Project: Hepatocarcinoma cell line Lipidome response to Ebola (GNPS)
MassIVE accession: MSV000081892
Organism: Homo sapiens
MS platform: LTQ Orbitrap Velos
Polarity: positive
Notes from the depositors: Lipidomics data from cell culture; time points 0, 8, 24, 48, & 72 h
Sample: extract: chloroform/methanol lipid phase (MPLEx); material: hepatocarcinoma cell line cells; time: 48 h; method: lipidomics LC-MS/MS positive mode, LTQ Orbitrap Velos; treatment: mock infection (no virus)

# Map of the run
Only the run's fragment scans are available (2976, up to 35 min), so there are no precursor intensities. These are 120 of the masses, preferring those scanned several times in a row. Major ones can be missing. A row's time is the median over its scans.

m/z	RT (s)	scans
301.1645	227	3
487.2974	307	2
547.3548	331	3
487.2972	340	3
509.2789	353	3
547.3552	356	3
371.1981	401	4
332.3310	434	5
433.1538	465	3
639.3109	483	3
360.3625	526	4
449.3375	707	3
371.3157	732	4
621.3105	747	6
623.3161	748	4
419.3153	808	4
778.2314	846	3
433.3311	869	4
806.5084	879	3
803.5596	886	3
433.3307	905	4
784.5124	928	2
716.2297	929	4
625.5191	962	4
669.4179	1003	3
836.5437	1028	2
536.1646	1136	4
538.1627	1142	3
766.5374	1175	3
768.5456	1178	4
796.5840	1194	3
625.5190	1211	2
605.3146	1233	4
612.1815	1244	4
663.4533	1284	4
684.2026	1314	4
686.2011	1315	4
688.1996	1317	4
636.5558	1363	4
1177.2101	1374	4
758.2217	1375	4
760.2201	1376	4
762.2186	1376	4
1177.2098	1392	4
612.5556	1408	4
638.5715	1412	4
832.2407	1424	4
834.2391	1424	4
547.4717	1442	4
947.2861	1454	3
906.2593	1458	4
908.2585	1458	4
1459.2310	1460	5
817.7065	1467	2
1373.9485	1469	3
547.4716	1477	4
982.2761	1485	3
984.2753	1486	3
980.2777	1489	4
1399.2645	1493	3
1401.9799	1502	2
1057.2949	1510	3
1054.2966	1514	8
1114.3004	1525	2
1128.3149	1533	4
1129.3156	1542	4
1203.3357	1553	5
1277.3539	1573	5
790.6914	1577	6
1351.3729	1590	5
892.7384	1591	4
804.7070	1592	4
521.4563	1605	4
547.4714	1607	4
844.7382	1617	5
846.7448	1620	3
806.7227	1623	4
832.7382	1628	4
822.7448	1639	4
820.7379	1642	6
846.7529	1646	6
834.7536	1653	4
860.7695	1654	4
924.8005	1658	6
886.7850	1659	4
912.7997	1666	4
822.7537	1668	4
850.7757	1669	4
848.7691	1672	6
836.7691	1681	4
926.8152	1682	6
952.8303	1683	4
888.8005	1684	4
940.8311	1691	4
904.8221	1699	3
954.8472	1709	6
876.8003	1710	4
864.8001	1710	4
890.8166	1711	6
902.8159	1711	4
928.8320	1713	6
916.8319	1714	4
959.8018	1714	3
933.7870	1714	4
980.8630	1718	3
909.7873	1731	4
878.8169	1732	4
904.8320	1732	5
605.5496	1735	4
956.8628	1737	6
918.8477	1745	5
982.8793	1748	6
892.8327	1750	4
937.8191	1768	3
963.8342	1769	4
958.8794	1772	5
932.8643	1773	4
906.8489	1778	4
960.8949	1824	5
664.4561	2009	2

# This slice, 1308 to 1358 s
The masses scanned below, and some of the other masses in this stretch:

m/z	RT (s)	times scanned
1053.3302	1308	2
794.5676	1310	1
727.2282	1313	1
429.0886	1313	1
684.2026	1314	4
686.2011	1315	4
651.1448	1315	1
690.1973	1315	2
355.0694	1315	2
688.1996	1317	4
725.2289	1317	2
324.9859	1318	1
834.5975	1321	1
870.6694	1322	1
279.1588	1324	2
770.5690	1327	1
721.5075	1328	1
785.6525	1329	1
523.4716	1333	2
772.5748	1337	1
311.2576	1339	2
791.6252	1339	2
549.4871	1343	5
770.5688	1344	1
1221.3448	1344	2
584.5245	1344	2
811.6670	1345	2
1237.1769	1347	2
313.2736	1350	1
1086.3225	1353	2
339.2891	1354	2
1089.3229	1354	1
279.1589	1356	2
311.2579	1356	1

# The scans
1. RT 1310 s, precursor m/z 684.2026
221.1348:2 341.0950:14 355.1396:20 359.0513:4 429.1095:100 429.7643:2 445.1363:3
Likely siloxane background ion. A better scan would help confirm this.

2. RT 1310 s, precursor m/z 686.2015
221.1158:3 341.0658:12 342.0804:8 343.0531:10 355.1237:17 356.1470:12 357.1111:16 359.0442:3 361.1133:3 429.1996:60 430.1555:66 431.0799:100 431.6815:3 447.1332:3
Likely siloxane background ion. A better scan would help confirm this.

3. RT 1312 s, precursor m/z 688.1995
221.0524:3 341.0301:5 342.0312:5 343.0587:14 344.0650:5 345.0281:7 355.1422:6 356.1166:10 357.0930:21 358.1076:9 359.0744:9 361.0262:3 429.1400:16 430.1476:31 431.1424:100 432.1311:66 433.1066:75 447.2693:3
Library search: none. Candidate ion formulas, none certain: C34H35NNaO13+, score 0.20.

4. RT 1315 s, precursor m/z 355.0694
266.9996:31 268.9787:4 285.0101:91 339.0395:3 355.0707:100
Likely siloxane background ion.

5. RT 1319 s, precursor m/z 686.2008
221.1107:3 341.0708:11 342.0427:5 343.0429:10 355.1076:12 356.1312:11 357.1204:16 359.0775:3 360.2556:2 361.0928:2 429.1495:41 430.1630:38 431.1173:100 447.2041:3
Likely siloxane background ion. A better scan would help confirm this.

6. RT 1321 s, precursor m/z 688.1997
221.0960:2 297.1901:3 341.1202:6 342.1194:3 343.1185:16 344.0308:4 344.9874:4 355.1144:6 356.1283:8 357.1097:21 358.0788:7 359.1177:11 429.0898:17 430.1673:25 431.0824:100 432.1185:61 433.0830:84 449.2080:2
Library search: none. Candidate ion formulas, none certain: C29H39NO16P+, score 0.25.

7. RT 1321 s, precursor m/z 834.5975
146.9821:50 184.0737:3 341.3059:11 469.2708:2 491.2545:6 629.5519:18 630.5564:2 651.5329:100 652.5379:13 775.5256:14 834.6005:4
Ion formula probably C46H86NNaO8P+. Class: Glycerophospholipids.
Peak formulas, by exact mass: 834.6005 = precursor; 775.5256 = C43H77NaO8P+; 629.5519 = C41H73O4+; 491.2545 = C25H41NaO6P+; 341.3059 = C21H41O3+; 146.9821 = C2H5NaO4P+

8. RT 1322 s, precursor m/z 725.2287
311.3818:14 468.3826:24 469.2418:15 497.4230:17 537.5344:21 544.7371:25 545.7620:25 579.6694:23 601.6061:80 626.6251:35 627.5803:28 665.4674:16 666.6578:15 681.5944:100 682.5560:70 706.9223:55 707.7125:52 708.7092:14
Ion formula probably C33H41O18+. Much of the strong signal is not assigned to this ion.

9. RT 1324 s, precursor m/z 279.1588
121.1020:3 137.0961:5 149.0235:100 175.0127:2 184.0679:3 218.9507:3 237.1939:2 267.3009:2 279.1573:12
Tentatively Dibutyl phthalate, CCCCOC(=O)c1ccccc1C(=O)OCCCC or a related isomer (C16H22O4, [M+H]+). Class: Benzene and substituted derivatives.
Peak formulas, by exact mass: 279.1573 = precursor; 149.0235 = C8H5O3+; 137.0961 = C9H13O+

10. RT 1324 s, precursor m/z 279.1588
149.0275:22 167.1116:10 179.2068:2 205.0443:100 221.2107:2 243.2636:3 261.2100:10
Ion formula probably C16H23O4+. Much of the strong signal is not assigned to this ion.

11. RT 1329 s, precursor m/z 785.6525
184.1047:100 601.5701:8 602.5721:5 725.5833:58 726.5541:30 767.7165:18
Ion formula C45H90N2O6P+; adduct and structure open. Much of the strong signal is not assigned to this ion.

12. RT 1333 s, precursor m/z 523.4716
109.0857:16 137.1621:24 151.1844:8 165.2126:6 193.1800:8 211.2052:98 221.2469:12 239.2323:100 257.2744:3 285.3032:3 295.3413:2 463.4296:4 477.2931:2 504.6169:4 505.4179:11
Ion formula probably C33H63O4+.

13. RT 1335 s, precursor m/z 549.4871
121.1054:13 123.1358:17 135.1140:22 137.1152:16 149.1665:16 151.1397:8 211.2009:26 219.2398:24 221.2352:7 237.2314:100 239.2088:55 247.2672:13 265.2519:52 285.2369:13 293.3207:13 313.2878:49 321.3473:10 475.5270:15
Ion formula probably C35H65O4+. Much of the strong signal is not assigned to this ion.

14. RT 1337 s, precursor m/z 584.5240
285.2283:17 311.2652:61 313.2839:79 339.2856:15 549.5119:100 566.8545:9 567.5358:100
Ion formula probably C35H70NO5+. Much of the strong signal is not assigned to this ion.

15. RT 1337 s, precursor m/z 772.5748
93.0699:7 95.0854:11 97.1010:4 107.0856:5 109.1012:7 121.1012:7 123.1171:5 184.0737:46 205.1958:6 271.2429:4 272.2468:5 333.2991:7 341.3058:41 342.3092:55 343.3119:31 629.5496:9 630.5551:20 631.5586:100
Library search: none. Formula: undetermined. Mass differences fit C2H8NO4P to 631.5586. By mass alone: 121.1012 C9H13+, 109.1012 C8H13+, 107.0856 C8H11+, 95.0854 C7H11+, 93.0699 C7H9+.

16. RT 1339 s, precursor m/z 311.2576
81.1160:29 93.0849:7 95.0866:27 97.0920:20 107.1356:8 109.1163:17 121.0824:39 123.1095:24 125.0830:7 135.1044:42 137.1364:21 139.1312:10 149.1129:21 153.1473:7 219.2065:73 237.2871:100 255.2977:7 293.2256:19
Ion formula probably C19H35O3+. A better scan would help confirm this. Much of the strong signal is not assigned to this ion.

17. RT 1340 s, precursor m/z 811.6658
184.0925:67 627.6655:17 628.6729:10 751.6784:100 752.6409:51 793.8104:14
Ion formula probably C47H92N2O6P+. A better scan would help confirm this.

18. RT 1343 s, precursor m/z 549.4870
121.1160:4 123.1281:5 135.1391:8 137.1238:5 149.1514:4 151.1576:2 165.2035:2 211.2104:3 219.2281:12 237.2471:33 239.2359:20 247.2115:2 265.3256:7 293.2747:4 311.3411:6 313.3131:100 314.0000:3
Ion formula C35H65O4+; adduct and structure open. A better scan would help confirm this.

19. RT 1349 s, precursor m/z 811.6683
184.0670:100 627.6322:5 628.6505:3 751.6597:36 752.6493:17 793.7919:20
Ion formula C47H92N2O6P+; adduct and structure open. A better scan would help confirm this. Much of the strong signal is not assigned to this ion.

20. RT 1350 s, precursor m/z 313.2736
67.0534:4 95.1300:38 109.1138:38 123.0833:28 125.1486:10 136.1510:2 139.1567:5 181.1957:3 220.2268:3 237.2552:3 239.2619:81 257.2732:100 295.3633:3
Ion formula probably C19H37O3+. A better scan would help confirm this. Much of the strong signal is not assigned to this ion.

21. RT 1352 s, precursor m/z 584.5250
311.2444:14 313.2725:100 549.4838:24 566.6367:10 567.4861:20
Ion formula C35H70NO5+; adduct and structure open. A better scan would help confirm this.

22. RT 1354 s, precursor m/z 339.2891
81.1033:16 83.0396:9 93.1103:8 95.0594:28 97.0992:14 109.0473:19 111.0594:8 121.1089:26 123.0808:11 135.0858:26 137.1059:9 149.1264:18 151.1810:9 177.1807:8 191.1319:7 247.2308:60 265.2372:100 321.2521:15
Ion formula C21H39O3+; adduct and structure open. A better scan would help confirm this. Much of the strong signal is not assigned to this ion.

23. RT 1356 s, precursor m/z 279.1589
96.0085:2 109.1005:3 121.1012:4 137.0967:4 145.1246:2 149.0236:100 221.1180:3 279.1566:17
Tentatively Dibutyl phthalate, CCCCOC(=O)c1ccccc1C(=O)OCCCC or a related isomer (C16H22O4, [M+H]+). Class: Benzene and substituted derivatives.
Peak formulas, by exact mass: 279.1566 = precursor; 149.0236 = C8H5O3+; 137.0967 = C9H13O+

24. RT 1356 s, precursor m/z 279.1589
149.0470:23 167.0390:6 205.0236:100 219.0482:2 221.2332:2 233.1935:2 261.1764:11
Ion formula C16H23O4+; adduct and structure open. A better scan would help confirm this. Much of the strong signal is not assigned to this ion.

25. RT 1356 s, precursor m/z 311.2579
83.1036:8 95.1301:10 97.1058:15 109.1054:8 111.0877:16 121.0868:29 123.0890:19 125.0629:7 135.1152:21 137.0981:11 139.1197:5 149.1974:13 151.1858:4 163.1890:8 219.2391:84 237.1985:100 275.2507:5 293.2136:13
Ion formula C19H35O3+; adduct and structure open. A better scan would help confirm this. Much of the strong signal is not assigned to this ion.

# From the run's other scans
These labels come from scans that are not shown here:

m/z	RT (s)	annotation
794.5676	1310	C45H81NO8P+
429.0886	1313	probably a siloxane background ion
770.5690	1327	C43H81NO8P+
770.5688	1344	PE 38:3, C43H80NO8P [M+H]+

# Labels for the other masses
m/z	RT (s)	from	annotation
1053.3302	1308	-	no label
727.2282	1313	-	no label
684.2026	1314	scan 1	probably a siloxane background ion
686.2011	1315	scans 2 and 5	probably a siloxane background ion
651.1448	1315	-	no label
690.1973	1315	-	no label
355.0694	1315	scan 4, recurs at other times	probably a siloxane background ion (perhaps background, or a peak's tail)
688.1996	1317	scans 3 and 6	no label
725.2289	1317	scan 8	tentatively C33H41O18+ (the spectrum may be mixed)
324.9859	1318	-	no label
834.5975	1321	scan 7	tentatively C46H86NNaO8P+
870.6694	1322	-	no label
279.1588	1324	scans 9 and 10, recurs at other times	tentatively Dibutyl phthalate or an isomer, C16H22O4 [M+H]+, usually a lab contaminant (perhaps background, or a peak's tail)
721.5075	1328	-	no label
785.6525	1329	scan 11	probably C45H90N2O6P+ (the spectrum may be mixed)
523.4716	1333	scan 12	tentatively C33H63O4+
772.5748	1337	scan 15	no label
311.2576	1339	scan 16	tentatively C19H35O3+ (the spectrum may be mixed)
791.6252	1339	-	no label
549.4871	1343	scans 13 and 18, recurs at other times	tentatively C35H65O4+ (the spectrum may be mixed) (perhaps background, or a peak's tail)
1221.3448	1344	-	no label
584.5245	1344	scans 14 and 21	tentatively C35H70NO5+ (the spectrum may be mixed)
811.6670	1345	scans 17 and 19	tentatively C47H92N2O6P+
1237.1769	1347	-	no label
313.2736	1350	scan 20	tentatively C19H37O3+ (the spectrum may be mixed)
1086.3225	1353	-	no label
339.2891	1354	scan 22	probably C21H39O3+ (the spectrum may be mixed)
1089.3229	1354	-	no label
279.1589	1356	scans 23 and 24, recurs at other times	tentatively Dibutyl phthalate or an isomer, C16H22O4 [M+H]+, usually a lab contaminant (perhaps background, or a peak's tail)
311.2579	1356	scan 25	probably C19H35O3+ (the spectrum may be mixed)